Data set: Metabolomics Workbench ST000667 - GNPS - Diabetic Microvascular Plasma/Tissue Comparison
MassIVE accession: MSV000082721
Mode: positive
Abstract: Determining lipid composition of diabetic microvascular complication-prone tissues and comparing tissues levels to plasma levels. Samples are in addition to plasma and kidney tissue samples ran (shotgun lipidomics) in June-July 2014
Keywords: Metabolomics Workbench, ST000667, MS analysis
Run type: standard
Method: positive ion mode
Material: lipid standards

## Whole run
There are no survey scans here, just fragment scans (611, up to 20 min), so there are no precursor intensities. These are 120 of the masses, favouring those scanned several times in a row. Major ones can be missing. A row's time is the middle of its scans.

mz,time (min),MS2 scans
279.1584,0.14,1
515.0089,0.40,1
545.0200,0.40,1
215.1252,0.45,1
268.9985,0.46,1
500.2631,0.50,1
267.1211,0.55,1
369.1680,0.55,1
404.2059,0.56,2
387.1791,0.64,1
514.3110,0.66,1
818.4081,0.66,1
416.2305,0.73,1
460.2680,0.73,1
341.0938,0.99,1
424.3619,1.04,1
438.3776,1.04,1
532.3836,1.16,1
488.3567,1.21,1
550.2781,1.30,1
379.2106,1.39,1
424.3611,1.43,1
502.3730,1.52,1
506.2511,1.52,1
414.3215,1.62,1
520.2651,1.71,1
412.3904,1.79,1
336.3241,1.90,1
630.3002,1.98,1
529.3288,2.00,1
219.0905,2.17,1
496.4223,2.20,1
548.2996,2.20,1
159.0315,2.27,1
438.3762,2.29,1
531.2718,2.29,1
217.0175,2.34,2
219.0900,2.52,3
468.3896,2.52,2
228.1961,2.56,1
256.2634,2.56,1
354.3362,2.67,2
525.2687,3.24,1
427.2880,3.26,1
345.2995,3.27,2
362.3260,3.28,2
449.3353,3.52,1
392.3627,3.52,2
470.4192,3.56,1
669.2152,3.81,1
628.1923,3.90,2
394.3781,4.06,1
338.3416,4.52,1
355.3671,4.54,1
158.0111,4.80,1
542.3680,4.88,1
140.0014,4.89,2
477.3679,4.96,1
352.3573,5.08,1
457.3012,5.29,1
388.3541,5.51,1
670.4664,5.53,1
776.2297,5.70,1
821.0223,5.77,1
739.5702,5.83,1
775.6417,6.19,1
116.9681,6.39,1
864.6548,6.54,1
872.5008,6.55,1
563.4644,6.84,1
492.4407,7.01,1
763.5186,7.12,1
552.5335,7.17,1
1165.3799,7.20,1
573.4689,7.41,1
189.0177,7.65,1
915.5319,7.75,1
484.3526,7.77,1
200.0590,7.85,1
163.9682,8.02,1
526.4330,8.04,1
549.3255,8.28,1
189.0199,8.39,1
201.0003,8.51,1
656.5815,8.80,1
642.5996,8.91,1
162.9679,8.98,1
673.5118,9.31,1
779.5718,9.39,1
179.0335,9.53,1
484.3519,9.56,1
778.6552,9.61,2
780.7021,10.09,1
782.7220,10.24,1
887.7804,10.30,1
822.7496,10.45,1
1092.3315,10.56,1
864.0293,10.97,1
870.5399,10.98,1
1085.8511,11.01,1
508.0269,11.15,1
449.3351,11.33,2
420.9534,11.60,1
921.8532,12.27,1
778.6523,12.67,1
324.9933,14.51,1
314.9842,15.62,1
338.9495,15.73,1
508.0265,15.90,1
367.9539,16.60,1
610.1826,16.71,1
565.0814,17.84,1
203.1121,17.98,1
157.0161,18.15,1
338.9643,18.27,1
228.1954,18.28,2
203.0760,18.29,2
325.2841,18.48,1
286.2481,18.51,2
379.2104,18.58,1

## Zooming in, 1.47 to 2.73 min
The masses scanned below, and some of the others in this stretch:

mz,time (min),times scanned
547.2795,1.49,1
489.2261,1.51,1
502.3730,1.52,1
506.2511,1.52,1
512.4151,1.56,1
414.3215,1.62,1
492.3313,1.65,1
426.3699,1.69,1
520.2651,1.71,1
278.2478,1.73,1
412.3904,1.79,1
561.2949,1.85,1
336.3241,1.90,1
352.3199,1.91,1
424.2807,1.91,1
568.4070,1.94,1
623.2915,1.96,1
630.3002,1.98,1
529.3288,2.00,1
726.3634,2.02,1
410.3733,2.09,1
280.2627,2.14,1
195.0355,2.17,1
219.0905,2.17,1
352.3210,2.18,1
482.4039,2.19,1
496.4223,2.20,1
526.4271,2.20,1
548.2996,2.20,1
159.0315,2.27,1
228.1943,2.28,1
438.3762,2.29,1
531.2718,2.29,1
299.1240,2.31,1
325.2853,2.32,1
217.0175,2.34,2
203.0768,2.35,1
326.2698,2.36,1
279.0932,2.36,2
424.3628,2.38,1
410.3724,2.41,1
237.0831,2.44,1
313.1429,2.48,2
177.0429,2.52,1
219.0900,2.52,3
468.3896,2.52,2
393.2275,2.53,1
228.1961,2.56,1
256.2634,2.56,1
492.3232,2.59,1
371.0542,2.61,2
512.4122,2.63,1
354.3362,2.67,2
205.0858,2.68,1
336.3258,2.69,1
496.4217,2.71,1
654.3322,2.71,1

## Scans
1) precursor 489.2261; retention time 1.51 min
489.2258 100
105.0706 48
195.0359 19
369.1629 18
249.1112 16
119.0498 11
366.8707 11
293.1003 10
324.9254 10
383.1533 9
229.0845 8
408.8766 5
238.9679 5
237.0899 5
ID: Low-mass fragments fit 105.0706 C8H9+.

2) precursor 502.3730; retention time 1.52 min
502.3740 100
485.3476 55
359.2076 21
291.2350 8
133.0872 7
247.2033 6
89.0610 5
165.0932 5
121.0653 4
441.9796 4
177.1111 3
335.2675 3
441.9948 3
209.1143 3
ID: [M+NH4]+ of C27H48O7; a weak lead is CCCCCCCCCc1ccc(OCCOCCOCCOCCOCCOCCO)cc1 or something close to it. This scan alone may not settle the call.
Possible structures for C27H48O7 [M+NH4]+ (probability): CCCCCCCCCc1ccc(OCCOCCOCCOCCOCCOCCO)cc1 0.30; CCCCCCC(C)(C)c1ccc(OCCOCCOCCOCCOCCOCCO)cc1 0.04; CCC(C)CCC(CC)c1ccc(OCCOCCOCCOCCOCCOCCO)cc1 0.04; CCCCCC(C)(CC)c1ccc(OCCOCCOCCOCCOCCOCCO)cc1 0.03; something else 0.59
Peaks: m/z 502.3740 C27H52NO7+ precursor; m/z 485.3476 C27H49O7+ (loss of NH3); m/z 359.2076 C18H31O7+; m/z 121.0653 C8H9O+

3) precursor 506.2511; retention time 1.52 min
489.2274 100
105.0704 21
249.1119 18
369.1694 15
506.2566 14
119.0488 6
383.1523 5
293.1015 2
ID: Best ion formula, uncertain: C30H36NO6+.
Peaks: m/z 506.2566 C30H36NO6+ precursor; m/z 489.2274 C30H33O6+ (loss of NH3); m/z 369.1694 C22H25O5+; m/z 249.1119 C14H17O4+; m/z 119.0488 C8H7O+; m/z 105.0704 C8H9+

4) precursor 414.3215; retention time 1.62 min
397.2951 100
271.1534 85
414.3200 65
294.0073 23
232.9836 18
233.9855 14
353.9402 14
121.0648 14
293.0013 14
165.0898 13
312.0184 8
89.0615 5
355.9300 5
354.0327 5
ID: C23H44NO5+; most likely C23H40O5 as [M+NH4]+. No structure assigned. This scan alone may not settle the call.
Possible structures for C23H40O5 [M+NH4]+ (probability): CCCCCCC(C)(C)c1ccc(OCCOCCOCCOCCO)cc1 0.33; nonoxynol 4, CCCCCCCCCc1ccc(OCCOCCOCCOCCO)cc1 0.08; something else 0.59
Peaks: m/z 414.3200 C23H44NO5+ precursor; m/z 397.2951 C23H41O5+ (loss of NH3); m/z 271.1534 C14H23O5+; m/z 165.0898 C10H13O2+; m/z 121.0648 C8H9O+

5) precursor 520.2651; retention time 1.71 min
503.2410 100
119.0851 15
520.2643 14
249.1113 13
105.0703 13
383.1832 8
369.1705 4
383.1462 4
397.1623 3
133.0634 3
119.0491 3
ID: Best ion formula, uncertain: C31H38NO6+.
Peaks: m/z 520.2643 C31H38NO6+ precursor; m/z 503.2410 C31H35O6+ (loss of NH3); m/z 383.1832 C23H27O5+; m/z 369.1705 C22H25O5+; m/z 249.1113 C14H17O4+; m/z 119.0851 C9H11+; m/z 105.0703 C8H9+

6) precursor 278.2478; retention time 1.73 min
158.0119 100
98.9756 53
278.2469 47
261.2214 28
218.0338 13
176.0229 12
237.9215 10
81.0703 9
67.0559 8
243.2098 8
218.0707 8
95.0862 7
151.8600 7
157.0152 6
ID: Best ion formula, uncertain: C18H32NO+. Some main peaks are unassigned, so the spectrum may be mixed.

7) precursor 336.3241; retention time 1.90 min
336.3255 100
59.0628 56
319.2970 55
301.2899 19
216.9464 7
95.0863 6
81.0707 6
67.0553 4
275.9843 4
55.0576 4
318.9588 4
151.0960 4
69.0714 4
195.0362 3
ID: Best ion formula, uncertain: C22H42NO+. This scan alone may not settle the call.
Peaks: m/z 336.3255 C22H42NO+ precursor; m/z 319.2970 C22H39O+ (loss of NH3); m/z 301.2899 C22H37+ (loss of H2O + NH3); m/z 95.0863 C7H11+; m/z 81.0707 C6H9+

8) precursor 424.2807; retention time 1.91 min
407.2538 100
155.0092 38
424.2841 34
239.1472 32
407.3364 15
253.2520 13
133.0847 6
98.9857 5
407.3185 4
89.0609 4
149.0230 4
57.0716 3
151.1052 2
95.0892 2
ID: Mass differences fit NH3 to 407.2538. Candidate ion formulas, none certain: C20H43NO6P+ 0.63. If C20H43NO6P+: assigned ions: 407.2538 C20H40O6P+, 253.2520 C17H33O+, 155.0092 C3H8O5P+, 133.0847 C6H13O3+.

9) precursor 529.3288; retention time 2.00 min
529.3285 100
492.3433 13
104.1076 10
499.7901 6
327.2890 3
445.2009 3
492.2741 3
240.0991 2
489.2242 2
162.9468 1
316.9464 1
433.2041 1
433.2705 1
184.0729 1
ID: Low-mass fragments fit 104.1076 C5H14NO+. Commonly read as 104.1076 (choline), though other structures fit.

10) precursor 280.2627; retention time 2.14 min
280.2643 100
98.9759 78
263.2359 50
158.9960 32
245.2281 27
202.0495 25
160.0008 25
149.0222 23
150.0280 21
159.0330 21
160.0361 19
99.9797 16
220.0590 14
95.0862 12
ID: Best ion formula, uncertain: C18H34NO+.

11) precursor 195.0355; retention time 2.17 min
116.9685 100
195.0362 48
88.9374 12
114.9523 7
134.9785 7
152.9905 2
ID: Reads as inorganic or metal-containing ion.

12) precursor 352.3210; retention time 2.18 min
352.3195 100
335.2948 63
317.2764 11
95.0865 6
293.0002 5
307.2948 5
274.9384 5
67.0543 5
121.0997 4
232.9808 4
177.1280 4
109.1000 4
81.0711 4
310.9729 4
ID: Mass differences fit NH3 to 335.2948. Candidate ion formulas, none certain: C22H42NO2+ 0.94. If right, neutral C22H41NO2, [M+H]+. If C22H42NO2+: fragment formulas: 335.2948 C22H39O2+, 177.1280 C12H17O+, 109.1000 C8H13+, 95.0865 C7H11+, 67.0543 C5H7+.

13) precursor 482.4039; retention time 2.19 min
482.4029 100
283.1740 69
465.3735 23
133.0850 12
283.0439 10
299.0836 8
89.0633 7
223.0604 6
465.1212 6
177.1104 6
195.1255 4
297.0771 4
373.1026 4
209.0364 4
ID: C25H56NO7+; most likely C25H52O7 as [M+NH4]+. No structure assigned. This scan alone may not settle the call.
Possible structures for C25H52O7 [M+NH4]+ (probability): CCCCCCCCCCCCCOCCOCCOCCOCCOCCOCCO 0.23; CCCCCCCCCCCC(C)OCCOCCOCCOCCOCCOCCO (in silico) 0.04; something else 0.73
Peaks: m/z 482.4029 C25H56NO7+ precursor; m/z 283.1740 C12H27O7+

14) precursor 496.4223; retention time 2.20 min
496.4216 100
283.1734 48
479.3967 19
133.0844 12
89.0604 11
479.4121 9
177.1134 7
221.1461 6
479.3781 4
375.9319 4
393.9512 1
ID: C26H58NO7+; most likely C26H54O7 as [M+NH4]+. No structure assigned. Likely class: Organooxygen compounds.
Peaks: m/z 496.4216 C26H58NO7+ precursor; m/z 479.3967 C26H55O7+ (loss of NH3); m/z 283.1734 C12H27O7+

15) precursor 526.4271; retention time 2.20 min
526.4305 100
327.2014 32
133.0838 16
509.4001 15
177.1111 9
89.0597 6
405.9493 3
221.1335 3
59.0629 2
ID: C27H60NO8+; most likely C27H56O8 as [M+NH4]+. No structure assigned. Likely class: Organooxygen compounds.
Peaks: m/z 526.4305 C27H60NO8+ precursor; m/z 327.2014 C14H31O8+

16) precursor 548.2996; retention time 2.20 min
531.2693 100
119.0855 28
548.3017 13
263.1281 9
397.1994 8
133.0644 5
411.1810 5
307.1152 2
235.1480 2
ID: C33H42NO6+; most likely C33H38O6 as [M+NH4]+. No structure assigned.

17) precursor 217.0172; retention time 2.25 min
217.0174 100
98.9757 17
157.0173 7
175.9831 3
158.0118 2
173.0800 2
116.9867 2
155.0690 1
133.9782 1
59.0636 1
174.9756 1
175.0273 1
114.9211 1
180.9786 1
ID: Reads as metal adduct ion.

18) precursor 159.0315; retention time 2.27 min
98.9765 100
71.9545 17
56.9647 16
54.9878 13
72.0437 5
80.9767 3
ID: Reads as inorganic or metal-containing ion.

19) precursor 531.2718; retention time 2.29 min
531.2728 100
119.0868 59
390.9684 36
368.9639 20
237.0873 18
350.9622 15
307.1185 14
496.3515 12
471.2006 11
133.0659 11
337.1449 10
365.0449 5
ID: Best ion formula, uncertain: C33H39O6+. This ion alone may not settle the call.

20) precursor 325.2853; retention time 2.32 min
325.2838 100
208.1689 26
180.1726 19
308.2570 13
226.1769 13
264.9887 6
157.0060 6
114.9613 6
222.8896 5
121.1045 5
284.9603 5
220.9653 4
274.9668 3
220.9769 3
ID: C19H37N2O2+; most likely C19H36N2O2 as [M+H]+. No structure assigned.

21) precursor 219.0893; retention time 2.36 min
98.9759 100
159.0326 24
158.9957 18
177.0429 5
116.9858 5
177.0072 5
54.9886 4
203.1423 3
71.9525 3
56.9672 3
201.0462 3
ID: Reads as metal adduct ion.

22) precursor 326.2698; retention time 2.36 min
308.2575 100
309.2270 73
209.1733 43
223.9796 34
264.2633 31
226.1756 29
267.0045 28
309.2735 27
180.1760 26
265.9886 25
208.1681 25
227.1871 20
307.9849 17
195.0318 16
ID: Unknown.

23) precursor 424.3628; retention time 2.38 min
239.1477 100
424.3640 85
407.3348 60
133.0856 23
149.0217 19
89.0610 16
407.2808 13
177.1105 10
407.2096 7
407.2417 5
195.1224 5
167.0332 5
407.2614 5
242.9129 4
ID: [M+NH4]+ of C22H46O6; a weak lead is Laureth-5, CCCCCCCCCCCCOCCOCCOCCOCCOCCO or something close to it. This scan alone may not settle the call.
Peaks: m/z 424.3640 C22H50NO6+ precursor; m/z 407.3348 C22H47O6+ (loss of NH3); m/z 239.1477 C10H23O6+; m/z 195.1224 C8H19O5+

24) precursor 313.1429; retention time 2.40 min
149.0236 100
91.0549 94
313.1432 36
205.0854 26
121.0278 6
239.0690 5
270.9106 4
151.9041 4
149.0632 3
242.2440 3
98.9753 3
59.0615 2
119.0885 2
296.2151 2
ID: Likely Benzyl butyl phthalate, CCCCOC(=O)c1ccccc1C(=O)OCc1ccccc1 or a close isomer (C19H20O4, [M+H]+).
Possible structures for C19H20O4 [M+H]+ (probability): Benzyl butyl phthalate, CCCCOC(=O)c1ccccc1C(=O)OCc1ccccc1 0.45; something else 0.55
Peaks: m/z 313.1432 C19H21O4+ precursor; m/z 239.0690 C15H11O3+ (loss of C4H10O); m/z 205.0854 C12H13O3+; m/z 149.0236 C8H5O3+; m/z 121.0278 C7H5O2+; m/z 91.0549 C7H7+

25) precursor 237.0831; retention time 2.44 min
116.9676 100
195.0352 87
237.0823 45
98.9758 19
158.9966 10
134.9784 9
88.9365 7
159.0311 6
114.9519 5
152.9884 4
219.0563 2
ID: Reads as inorganic or metal-containing ion.

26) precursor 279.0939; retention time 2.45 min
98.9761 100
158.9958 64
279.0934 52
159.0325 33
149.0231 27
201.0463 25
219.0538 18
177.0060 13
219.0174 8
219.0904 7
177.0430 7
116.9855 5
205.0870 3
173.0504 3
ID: Ion formula C18H16OP+; adduct and structure open. Some main peaks are unassigned, so the spectrum may be mixed.

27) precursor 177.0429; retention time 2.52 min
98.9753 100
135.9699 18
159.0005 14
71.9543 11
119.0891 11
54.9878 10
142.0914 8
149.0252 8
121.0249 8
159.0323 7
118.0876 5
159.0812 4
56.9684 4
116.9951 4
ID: Reads as metal adduct ion.

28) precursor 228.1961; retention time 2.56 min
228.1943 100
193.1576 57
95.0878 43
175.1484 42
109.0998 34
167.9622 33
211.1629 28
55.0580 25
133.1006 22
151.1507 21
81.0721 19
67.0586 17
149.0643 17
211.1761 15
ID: Ion formula C13H26NO2+; adduct and structure open. This scan alone may not settle the call.

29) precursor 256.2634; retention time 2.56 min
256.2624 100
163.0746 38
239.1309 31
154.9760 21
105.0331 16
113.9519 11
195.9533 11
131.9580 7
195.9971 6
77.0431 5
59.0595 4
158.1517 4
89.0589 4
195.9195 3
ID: Unknown.

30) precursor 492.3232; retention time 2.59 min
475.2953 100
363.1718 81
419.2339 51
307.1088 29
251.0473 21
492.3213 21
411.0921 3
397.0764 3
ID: C28H47NO4P+; most likely C28H43O4P as [M+NH4]+. No structure assigned. Likely class: Organic phosphoric acids and derivatives.
Possible structures for C28H43O4P [M+NH4]+ (probability): bis(2,4-ditert-butylphenyl) hydrogen phosphate, CC(C)(C)c1ccc(OP(=O)(O)Oc2ccc(C(C)(C)C)cc2C(C)(C)C)c(C(C)(C)C)c1 0.43; something else 0.57
Peaks: m/z 492.3213 C28H47NO4P+ precursor; m/z 475.2953 C28H44O4P+ (loss of NH3); m/z 419.2339 C24H36O4P+ (loss of C4H11N); m/z 363.1718 C20H28O4P+; m/z 307.1088 C16H20O4P+

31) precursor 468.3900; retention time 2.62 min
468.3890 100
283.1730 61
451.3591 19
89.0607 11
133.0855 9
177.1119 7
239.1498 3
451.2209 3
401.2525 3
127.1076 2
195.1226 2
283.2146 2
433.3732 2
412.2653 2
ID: C24H54NO7+; most likely C24H50O7 as [M+NH4]+. No structure assigned. Likely class: Organooxygen compounds.
Possible structures for C24H50O7 [M+NH4]+ (probability): Hexaethylene glycol monododecyl ether, CCCCCCCCCCCCOCCOCCOCCOCCOCCOCCO 0.45; CCCCCCCCCCC(C)OCCOCCOCCOCCOCCOCCO (in silico) 0.04; CCCCCCCC(CCCC)OCCOCCOCCOCCOCCOCCO 0.03; something else 0.48
Peaks: m/z 468.3890 C24H54NO7+ precursor; m/z 283.1730 C12H27O7+; m/z 239.1498 C10H23O6+

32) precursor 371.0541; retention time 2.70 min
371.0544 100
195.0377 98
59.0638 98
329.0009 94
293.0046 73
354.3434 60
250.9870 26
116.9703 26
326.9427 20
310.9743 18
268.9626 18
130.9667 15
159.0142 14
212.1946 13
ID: Reads as metal adduct ion. This scan alone may not settle the call.

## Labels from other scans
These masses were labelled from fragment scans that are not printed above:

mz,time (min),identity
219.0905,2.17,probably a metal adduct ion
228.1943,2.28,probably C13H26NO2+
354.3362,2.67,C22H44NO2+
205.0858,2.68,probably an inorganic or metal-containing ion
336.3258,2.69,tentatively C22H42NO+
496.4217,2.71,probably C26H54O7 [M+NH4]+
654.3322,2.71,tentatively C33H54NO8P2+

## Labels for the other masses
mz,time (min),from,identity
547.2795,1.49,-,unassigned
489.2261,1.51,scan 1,unassigned
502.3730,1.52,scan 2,"tentatively CCCCCCCCCc1ccc(OCCOCCOCCOCCOCCOCCO)cc1 or an isomer, C27H48O7 [M+NH4]+, usually a lab contaminant"
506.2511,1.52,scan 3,tentatively C30H36NO6+
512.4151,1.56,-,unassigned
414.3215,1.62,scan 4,probably C23H40O5 [M+NH4]+
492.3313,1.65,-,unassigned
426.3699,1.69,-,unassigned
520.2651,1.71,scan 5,tentatively C31H38NO6+
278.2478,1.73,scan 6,tentatively C18H32NO+ (the spectrum may be mixed)
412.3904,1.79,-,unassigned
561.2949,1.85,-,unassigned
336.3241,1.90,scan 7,tentatively C22H42NO+
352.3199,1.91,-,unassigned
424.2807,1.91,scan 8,unassigned
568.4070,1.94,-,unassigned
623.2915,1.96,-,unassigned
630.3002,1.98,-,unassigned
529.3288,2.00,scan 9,unassigned
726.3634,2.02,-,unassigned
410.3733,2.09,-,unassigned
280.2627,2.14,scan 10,tentatively C18H34NO+
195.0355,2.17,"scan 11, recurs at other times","probably an inorganic or metal-containing ion (perhaps background, or a peak's tail)"
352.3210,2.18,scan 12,unassigned
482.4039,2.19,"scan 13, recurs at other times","probably C25H52O7 [M+NH4]+ (perhaps background, or a peak's tail)"
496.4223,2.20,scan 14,probably C26H54O7 [M+NH4]+
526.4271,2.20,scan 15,probably C27H56O8 [M+NH4]+
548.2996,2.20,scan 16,probably C33H38O6 [M+NH4]+
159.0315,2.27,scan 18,probably an inorganic or metal-containing ion
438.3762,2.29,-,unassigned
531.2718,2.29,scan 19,tentatively C33H39O6+
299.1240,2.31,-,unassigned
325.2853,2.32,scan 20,probably C19H36N2O2 [M+H]+
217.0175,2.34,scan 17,probably a metal adduct ion
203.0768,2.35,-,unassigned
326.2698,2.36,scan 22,unassigned
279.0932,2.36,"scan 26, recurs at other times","probably C18H16OP+ (the spectrum may be mixed) (perhaps background, or a peak's tail)"
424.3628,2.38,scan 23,"tentatively Laureth-5 or an isomer, C22H46O6 [M+NH4]+, usually a lab contaminant"
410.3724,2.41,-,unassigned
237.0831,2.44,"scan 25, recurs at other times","probably an inorganic or metal-containing ion (perhaps background, or a peak's tail)"
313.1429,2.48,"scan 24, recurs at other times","likely Benzyl butyl phthalate or an isomer, C19H20O4 [M+H]+, usually a lab contaminant (perhaps background, or a peak's tail)"
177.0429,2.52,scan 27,probably a metal adduct ion
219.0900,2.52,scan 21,probably a metal adduct ion
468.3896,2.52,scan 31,probably C24H50O7 [M+NH4]+
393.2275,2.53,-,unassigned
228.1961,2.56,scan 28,probably C13H26NO2+
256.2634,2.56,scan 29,unassigned
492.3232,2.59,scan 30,probably C28H43O4P [M+NH4]+
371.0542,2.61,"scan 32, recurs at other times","probably a metal adduct ion (perhaps background, or a peak's tail)"
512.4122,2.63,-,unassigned